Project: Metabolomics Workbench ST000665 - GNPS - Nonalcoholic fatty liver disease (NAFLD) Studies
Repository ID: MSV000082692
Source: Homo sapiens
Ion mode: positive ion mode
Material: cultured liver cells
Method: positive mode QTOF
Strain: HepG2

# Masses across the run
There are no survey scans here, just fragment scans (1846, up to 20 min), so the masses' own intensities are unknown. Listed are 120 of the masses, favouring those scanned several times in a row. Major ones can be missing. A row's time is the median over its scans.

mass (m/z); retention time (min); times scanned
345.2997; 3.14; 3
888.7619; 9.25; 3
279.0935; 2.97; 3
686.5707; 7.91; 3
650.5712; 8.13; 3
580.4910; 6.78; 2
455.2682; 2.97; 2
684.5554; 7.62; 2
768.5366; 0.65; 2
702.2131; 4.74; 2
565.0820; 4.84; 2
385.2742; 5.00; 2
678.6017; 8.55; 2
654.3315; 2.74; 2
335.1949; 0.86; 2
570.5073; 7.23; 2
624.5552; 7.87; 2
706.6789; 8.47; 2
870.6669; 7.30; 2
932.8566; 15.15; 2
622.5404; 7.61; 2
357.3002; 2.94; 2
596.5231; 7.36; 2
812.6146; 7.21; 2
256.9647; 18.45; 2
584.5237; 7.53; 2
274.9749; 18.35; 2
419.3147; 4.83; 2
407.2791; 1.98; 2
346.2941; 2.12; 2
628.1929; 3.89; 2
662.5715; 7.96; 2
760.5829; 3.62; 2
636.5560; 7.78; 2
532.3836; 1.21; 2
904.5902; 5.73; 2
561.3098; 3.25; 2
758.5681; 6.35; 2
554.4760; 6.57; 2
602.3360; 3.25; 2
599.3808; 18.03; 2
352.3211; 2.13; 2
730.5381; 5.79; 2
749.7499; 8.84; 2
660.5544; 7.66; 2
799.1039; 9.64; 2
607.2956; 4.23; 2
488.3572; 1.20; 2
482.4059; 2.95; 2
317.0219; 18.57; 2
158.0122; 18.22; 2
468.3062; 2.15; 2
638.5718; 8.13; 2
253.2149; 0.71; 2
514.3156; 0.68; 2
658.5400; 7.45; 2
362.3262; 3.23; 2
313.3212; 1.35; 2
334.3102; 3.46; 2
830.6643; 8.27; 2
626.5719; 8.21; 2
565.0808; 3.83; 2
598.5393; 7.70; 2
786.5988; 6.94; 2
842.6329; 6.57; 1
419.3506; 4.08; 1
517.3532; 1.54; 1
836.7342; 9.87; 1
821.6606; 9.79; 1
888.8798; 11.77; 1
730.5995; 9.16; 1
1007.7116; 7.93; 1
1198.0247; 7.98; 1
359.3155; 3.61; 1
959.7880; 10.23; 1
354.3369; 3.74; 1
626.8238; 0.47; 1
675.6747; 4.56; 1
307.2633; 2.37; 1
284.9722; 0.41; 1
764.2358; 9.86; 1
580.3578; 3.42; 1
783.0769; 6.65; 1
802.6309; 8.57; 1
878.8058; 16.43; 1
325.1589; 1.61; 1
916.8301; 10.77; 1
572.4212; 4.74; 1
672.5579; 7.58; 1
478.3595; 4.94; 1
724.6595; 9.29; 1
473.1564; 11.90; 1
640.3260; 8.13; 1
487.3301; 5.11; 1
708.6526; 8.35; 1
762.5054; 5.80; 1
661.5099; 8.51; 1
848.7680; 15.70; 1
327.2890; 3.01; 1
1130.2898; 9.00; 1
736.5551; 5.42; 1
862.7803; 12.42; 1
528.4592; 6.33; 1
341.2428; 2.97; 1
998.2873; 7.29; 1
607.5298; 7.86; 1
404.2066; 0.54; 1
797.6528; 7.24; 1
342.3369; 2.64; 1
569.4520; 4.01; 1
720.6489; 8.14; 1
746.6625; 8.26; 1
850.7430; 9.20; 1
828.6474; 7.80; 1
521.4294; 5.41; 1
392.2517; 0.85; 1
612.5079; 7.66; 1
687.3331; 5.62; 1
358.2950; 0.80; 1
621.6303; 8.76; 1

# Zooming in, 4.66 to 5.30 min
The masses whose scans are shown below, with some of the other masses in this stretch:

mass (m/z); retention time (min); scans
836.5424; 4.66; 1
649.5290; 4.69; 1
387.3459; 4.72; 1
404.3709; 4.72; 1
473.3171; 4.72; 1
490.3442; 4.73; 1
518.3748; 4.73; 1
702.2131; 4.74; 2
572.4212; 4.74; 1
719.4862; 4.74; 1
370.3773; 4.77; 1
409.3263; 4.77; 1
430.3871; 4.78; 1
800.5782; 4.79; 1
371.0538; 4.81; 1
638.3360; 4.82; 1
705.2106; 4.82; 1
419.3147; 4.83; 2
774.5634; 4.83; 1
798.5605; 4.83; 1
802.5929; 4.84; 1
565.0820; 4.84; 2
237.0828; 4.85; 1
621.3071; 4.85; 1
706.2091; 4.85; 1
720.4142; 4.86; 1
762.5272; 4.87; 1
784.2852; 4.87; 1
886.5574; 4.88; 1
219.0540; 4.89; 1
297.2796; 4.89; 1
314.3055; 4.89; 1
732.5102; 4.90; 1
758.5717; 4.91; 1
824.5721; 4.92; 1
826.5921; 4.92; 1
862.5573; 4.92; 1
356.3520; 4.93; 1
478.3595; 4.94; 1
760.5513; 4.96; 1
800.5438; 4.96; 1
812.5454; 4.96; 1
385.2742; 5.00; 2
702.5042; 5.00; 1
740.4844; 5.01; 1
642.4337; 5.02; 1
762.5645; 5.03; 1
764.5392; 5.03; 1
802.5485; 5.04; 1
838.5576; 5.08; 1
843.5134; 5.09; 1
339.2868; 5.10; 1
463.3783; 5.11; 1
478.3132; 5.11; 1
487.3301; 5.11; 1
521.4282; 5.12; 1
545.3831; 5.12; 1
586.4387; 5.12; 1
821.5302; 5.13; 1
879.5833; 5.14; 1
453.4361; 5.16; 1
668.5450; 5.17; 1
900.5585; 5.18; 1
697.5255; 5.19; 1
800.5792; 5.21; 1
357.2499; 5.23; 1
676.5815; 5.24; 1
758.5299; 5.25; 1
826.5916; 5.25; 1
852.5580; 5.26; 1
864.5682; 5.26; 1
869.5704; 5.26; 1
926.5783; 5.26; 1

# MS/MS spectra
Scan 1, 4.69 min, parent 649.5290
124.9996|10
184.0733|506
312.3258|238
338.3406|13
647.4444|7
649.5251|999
SM 30:0;O2, C35H73N2O6P, [M+H]+; sphingomyelin by its class-specific fragments.
Peak assignments:
- m/z 649.5251 C35H74N2O6P+ (precursor)
- m/z 312.3258 C20H42NO+
- m/z 184.0733 C5H15NO4P+

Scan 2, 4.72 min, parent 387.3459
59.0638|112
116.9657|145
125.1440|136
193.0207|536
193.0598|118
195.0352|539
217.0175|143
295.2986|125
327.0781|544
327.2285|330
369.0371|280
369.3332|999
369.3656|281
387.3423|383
Best ion formula, uncertain: C23H47O4+.

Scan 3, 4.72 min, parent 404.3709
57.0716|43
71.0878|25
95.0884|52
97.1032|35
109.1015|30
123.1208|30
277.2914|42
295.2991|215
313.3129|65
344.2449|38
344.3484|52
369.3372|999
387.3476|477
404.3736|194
A weak lead: MG 20:0, C23H46O4, [M+NH4]+. Confidence 0.52.
Peak assignments:
- m/z 404.3736 C23H50NO4+ (precursor)
- m/z 387.3476 C23H47O4+
- m/z 369.3372 C23H45O3+
- m/z 295.2991 C20H39O+
- m/z 277.2914 C20H37+

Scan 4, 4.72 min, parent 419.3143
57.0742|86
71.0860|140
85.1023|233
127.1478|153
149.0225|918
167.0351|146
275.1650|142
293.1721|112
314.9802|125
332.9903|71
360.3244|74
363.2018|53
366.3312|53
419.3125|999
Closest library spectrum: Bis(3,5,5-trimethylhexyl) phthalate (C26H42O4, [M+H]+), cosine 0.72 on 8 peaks; too weak to name it. Candidate ion formulas, none certain: C26H43O4+, score 0.50. By mass alone: 127.1478 C9H19+, 85.1023 C6H13+, 71.0860 C5H11+.

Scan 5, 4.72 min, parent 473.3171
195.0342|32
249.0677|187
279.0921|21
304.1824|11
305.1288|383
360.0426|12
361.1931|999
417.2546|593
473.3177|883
Best ion formula, uncertain: C29H46O3P+. Confidence 0.72. Likely class: Benzene and substituted derivatives.
Peak assignments:
- m/z 473.3177 C29H46O3P+ (precursor)
- m/z 417.2546 C25H38O3P+
- m/z 361.1931 C21H30O3P+
- m/z 305.1288 C17H22O3P+
- m/z 249.0677 C13H14O3P+

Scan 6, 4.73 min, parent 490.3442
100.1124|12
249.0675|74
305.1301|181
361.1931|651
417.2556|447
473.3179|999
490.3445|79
Best ion formula, uncertain: C29H49NO3P+. Confidence 0.78. Likely class: Benzene and substituted derivatives.
Peak assignments:
- m/z 490.3445 C29H49NO3P+ (precursor)
- m/z 473.3179 C29H46O3P+
- m/z 417.2556 C25H38O3P+
- m/z 361.1931 C21H30O3P+
- m/z 305.1301 C17H22O3P+
- m/z 249.0675 C13H14O3P+

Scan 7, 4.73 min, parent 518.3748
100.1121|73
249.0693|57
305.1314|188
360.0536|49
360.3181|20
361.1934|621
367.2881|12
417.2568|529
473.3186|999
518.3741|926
Losses from the precursor: C2H7N to 473.3186. By mass alone: 100.1121 C6H14N+.

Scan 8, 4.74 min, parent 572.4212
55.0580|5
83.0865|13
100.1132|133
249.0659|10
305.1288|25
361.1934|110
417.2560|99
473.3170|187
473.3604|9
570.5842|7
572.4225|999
By mass alone: 100.1132 C6H14N+, 83.0865 C6H11+.

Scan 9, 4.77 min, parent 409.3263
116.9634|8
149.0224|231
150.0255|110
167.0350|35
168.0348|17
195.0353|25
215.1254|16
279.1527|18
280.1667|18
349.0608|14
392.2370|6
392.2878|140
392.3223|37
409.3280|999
Appears at about the same time as scan 3, and the two masses fit one molecule, C23H46O4, as [M+NH4]+ there and [M+Na]+ here. So this ion is probably C23H46NaO4+.

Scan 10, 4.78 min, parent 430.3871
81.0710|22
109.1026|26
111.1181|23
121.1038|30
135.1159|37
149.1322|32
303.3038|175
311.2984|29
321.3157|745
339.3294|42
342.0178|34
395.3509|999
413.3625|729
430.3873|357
Ion C25H52NO4+, likely [M+NH4]+ of C25H48O4; structure open. Confidence 0.97. Likely class: Glycerolipids.
Peak assignments:
- m/z 430.3873 C25H52NO4+ (precursor)
- m/z 413.3625 C25H49O4+
- m/z 395.3509 C25H47O3+
- m/z 321.3157 C22H41O+
- m/z 303.3038 C22H39+

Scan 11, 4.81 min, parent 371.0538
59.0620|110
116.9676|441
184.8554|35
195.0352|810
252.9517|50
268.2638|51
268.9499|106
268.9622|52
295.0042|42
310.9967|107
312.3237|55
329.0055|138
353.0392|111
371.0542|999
Reads as metal adduct ion. Confidence 0.78.

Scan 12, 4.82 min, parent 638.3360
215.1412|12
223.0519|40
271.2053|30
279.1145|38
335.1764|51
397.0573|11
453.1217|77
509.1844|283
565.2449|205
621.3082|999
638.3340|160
Best ion formula, uncertain: C33H54NO7P2+. Confidence 0.59.
Candidates for C33H50O7P2 [M+NH4]+, with the chance of each:
- CC(C)(C)c1ccc(OP2OCC3(CO2)COP(=O)(Oc2ccc(C(C)(C)C)cc2C(C)(C)C)OC3)c(C(C)(C)C)c1 (39%)
- none of these (61%)
Peak assignments:
- m/z 638.3340 C33H54NO7P2+ (precursor)
- m/z 621.3082 C33H51O7P2+
- m/z 509.1844 C25H35O7P2+
- m/z 453.1217 C21H27O7P2+
- m/z 223.0519 C11H12O3P+

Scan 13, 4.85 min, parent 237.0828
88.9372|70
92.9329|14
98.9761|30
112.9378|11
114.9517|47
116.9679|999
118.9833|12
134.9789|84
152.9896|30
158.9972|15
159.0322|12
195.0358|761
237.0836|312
Reads as inorganic or metal-containing ion. Confidence 0.93.

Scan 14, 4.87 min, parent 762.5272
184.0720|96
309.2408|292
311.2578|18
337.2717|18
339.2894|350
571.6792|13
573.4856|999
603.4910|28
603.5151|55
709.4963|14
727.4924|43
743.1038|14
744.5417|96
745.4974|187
phosphatidylglycerol (or its isomer BMP); PG 34:3; C40H73O10P; [M+NH4]+.
Peak assignments:
- m/z 727.4924 C40H72O9P+
- m/z 573.4856 C37H65O4+
- m/z 339.2894 C21H39O3+

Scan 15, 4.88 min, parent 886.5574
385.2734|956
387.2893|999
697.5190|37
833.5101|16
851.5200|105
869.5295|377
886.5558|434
Ion C50H81NO10P+, likely [M+NH4]+ of C50H77O10P; structure open. Confidence 0.98. Likely class: Glycerophospholipids.
Peak assignments:
- m/z 886.5558 C50H81NO10P+ (precursor)
- m/z 869.5295 C50H78O10P+
- m/z 851.5200 C50H76O9P+
- m/z 387.2893 C25H39O3+

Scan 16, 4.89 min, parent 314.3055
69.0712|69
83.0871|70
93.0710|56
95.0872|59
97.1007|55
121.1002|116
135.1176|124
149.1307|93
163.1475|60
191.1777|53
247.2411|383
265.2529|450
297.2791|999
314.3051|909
Composition C19H40NO2+; not identified further. Confidence 1.00.
Peak assignments:
- m/z 314.3051 C19H40NO2+ (precursor)
- m/z 297.2791 C19H37O2+
- m/z 265.2529 C18H33O+
- m/z 247.2411 C18H31+
- m/z 163.1475 C12H19+
- m/z 135.1176 C10H15+
- m/z 97.1007 C7H13+
- m/z 93.0710 C7H9+

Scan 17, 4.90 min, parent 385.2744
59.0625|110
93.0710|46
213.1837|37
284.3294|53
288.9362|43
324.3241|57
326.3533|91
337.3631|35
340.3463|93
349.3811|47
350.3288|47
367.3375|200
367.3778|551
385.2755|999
Composition C25H37O3+; not identified further. Possibly formed in the source.

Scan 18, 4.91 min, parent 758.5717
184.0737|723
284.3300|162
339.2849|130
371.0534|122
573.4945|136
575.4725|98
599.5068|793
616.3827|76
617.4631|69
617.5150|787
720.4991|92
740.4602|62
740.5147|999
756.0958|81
Level 3: PC 34:2 | C42H80NO8P | [M+H]+.
Peak assignments:
- m/z 617.5150 C39H69O5+
- m/z 599.5068 C39H67O4+
- m/z 284.3300 C19H42N+
- m/z 184.0737 C5H15NO4P+

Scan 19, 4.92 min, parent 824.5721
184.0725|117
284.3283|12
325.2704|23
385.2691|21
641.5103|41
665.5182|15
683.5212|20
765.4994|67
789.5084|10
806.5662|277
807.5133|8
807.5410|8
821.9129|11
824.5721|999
Losses from the precursor: H2O to 806.5662, C3H9N to 765.4994.

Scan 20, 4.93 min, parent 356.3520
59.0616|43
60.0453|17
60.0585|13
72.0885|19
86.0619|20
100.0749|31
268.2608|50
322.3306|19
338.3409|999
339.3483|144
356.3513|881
Ion C22H46NO2+, likely [M+H]+ of C22H45NO2; structure open. Confidence 0.97.
Peak assignments:
- m/z 356.3513 C22H46NO2+ (precursor)
- m/z 338.3409 C22H44NO+

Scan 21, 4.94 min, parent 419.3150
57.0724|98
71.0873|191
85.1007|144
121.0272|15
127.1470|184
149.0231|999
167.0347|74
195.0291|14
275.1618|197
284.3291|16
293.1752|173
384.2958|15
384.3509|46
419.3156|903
Best ion formula, uncertain: C26H43O4+. The call may need more than this one scan. Confidence 0.72.
Peak assignments:
- m/z 419.3156 C26H43O4+ (precursor)
- m/z 293.1752 C17H25O4+
- m/z 167.0347 C8H7O4+
- m/z 149.0231 C8H5O3+
- m/z 85.1007 C6H13+

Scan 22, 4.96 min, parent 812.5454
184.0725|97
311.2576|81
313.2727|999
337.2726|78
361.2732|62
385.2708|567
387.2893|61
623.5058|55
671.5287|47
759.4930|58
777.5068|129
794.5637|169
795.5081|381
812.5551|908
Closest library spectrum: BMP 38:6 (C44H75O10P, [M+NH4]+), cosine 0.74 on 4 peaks; too weak to name it.

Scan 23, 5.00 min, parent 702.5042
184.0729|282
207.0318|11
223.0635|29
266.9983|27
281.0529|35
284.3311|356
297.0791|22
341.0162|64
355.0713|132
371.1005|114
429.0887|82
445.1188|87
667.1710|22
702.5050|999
Level 3: PC 30:2 | C38H72NO8P | [M+H]+.
Peak assignments:
- m/z 702.5050 C38H73NO8P+ (precursor)
- m/z 284.3311 C19H42N+
- m/z 184.0729 C5H15NO4P+

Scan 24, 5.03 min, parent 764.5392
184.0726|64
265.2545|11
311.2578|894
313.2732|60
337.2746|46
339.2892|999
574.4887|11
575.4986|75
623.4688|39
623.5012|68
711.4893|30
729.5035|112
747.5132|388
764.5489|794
Best ion formula, uncertain: C40H79NO10P+.
Peak assignments:
- m/z 764.5489 C40H79NO10P+ (precursor)
- m/z 729.5035 C40H74O9P+
- m/z 623.5012 C34H72O7P+
- m/z 339.2892 C21H39O3+
- m/z 337.2746 C21H37O3+
- m/z 313.2732 C19H37O3+
- m/z 311.2578 C19H35O3+
- m/z 184.0726 C5H15NO4P+

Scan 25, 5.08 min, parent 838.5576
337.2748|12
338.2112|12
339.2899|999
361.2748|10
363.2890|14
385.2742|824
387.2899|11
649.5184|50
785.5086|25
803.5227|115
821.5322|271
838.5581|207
Best ion formula, uncertain: C46H81NO10P+.
Peak assignments:
- m/z 838.5581 C46H81NO10P+ (precursor)
- m/z 821.5322 C46H78O10P+
- m/z 803.5227 C46H76O9P+
- m/z 339.2899 C21H39O3+

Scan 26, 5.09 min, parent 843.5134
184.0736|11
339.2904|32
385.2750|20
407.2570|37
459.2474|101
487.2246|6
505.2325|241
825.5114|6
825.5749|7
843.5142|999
Ion C46H77NaO10P+, likely [M+Na]+ of C46H77O10P; structure open. Confidence 0.98. Likely class: Glycerophospholipids.
Peak assignments:
- m/z 843.5142 C46H77NaO10P+ (precursor)
- m/z 385.2750 C25H37O3+
- m/z 339.2904 C21H39O3+

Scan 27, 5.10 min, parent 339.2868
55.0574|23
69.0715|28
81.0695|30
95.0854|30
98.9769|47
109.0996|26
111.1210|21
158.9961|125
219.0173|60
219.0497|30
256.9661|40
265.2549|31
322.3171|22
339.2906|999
By mass alone: 95.0854 C7H11+, 81.0695 C6H9+.

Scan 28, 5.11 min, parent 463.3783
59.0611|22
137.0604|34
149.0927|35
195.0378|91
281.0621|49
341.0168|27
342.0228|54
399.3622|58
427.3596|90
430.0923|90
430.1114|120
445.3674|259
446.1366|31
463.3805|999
Best ion formula, uncertain: C29H51O4+.

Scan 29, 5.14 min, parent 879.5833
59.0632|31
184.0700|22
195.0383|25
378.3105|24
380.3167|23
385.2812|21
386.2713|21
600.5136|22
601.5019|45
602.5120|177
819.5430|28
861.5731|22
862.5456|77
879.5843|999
Composition C48H84N2O10P+; not identified further. This ion alone may not settle the call. Confidence 0.93.
Peak assignments:
- m/z 879.5843 C48H84N2O10P+ (precursor)
- m/z 861.5731 C48H82N2O9P+
- m/z 819.5430 C46H78NO9P+•
- m/z 386.2713 C24H36NO3+
- m/z 385.2812 C17H42N2O5P+
- m/z 380.3167 C23H42NO3+

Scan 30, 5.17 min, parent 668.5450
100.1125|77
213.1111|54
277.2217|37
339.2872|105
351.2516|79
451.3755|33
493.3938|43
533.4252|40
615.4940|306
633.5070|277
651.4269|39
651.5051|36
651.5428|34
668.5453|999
Best ion formula, uncertain: C39H74NO7+. The call may need more than this one scan.

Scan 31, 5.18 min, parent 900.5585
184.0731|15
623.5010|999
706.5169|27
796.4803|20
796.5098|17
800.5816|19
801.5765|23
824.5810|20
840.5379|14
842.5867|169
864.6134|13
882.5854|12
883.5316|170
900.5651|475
phosphatidylinositol; PI 38:6; C47H79O13P; [M+NH4]+.
Peak assignments:
- m/z 900.5651 C47H83NO13P+ (precursor)
- m/z 883.5316 C47H80O13P+

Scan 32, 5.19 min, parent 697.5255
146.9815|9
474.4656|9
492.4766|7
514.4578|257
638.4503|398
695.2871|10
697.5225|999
Lipid SM 32:1;O2 (C37H75N2O6P, [M+Na]+); chains and positions are not fixed. Confidence 0.97.
Peak assignments:
- m/z 697.5225 C37H75N2NaO6P+ (precursor)
- m/z 638.4503 C34H66NNaO6P+

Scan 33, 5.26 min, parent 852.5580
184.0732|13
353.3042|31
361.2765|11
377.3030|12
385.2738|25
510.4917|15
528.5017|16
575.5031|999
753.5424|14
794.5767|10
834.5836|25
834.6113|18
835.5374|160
[M+NH4]+ of PI 34:2, C43H79O13P (rule-based lipid annotation).
Peak assignments:
- m/z 835.5374 C43H80O13P+
- m/z 575.5031 C37H67O4+

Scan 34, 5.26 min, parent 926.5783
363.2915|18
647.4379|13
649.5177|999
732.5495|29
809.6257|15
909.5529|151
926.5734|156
[M+NH4]+ of PI 40:7, C49H81O13P (rule-based lipid annotation).
Peak assignments:
- m/z 926.5734 C49H85NO13P+ (precursor)
- m/z 909.5529 C49H82O13P+

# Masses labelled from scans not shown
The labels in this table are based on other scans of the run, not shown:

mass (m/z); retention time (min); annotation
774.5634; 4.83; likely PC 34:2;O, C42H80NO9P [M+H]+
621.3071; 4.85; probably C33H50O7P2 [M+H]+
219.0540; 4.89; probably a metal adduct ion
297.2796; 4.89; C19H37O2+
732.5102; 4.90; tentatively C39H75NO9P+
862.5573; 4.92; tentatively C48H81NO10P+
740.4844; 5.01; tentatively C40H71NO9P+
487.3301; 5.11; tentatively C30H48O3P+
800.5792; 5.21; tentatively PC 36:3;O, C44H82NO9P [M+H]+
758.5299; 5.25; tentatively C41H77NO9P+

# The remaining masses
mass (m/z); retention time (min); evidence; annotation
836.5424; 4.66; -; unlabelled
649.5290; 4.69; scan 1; SM 30:0;O2, C35H73N2O6P [M+H]+
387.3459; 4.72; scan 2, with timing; probably [M+H]+ of the molecule that gives 404.3709 (tentatively MG 20:0)
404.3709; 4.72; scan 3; tentatively MG 20:0, C23H46O4 [M+NH4]+
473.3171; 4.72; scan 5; tentatively C29H46O3P+
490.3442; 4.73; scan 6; tentatively C29H49NO3P+
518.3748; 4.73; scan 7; unlabelled
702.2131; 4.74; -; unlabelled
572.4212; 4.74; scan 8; unlabelled
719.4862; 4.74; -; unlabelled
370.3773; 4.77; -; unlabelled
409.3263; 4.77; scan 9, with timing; probably [M+Na]+ of the molecule that gives 404.3709 (tentatively MG 20:0)
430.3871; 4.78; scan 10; probably C25H48O4 [M+NH4]+
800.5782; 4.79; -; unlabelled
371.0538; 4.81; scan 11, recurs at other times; probably a metal adduct ion (perhaps background, or a peak's tail)
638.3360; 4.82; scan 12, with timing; probably [M+NH4]+ of the molecule that gives 621.3071 (C33H50O7P2)
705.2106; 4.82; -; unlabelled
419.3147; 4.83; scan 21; tentatively C26H43O4+
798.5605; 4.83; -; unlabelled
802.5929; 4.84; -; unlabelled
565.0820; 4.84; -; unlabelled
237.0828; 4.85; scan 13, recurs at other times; probably an inorganic or metal-containing ion (perhaps background, or a peak's tail)
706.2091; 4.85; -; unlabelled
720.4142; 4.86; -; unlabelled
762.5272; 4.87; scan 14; PG 34:3 or its isomer BMP, C40H73O10P [M+NH4]+
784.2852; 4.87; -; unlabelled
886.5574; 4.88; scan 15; probably C50H77O10P [M+NH4]+
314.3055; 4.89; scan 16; C19H40NO2+
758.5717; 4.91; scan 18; PC 34:2, C42H80NO8P [M+H]+
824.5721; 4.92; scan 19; unlabelled
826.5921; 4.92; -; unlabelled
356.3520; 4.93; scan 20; probably C22H45NO2 [M+H]+
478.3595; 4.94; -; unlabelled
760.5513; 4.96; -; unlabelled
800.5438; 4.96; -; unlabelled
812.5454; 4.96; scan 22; unlabelled
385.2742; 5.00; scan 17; probably C25H37O3+
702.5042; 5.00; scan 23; PC 30:2, C38H72NO8P [M+H]+
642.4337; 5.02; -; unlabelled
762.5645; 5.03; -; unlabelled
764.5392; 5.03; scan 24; tentatively C40H79NO10P+
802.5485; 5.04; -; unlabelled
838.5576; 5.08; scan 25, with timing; probably [M+NH4]+ of the molecule that gives 843.5134 (C46H77O10P)
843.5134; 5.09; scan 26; probably C46H77O10P [M+Na]+
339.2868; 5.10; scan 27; unlabelled
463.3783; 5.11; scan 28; tentatively C29H51O4+
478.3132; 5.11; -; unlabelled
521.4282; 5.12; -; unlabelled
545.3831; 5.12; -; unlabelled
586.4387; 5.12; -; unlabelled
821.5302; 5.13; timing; probably [M+H]+ of the molecule that gives 843.5134 (C46H77O10P)
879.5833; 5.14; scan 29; probably C48H84N2O10P+
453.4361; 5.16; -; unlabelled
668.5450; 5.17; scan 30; tentatively C39H74NO7+
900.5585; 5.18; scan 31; PI 38:6, C47H79O13P [M+NH4]+
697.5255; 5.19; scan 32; SM 32:1;O2, C37H75N2O6P [M+Na]+
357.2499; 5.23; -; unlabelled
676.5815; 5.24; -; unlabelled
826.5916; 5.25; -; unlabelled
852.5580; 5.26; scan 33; PI 34:2, C43H79O13P [M+NH4]+
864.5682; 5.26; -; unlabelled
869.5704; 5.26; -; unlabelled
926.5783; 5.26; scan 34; PI 40:7, C49H81O13P [M+NH4]+

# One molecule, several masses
- At 4.72 min, 3 masses probably come from one molecule, tentatively MG 20:0 (C23H46O4): 404.3709 [M+NH4]+, 387.3459 [M+H]+ and 409.3263 [M+Na]+.
- At 4.85 min, 2 masses probably come from one molecule, C33H50O7P2: 621.3071 [M+H]+ and 638.3360 [M+NH4]+.
- At 5.09 min, 3 masses probably come from one molecule, C46H77O10P: 843.5134 [M+Na]+, 821.5302 [M+H]+ and 838.5576 [M+NH4]+.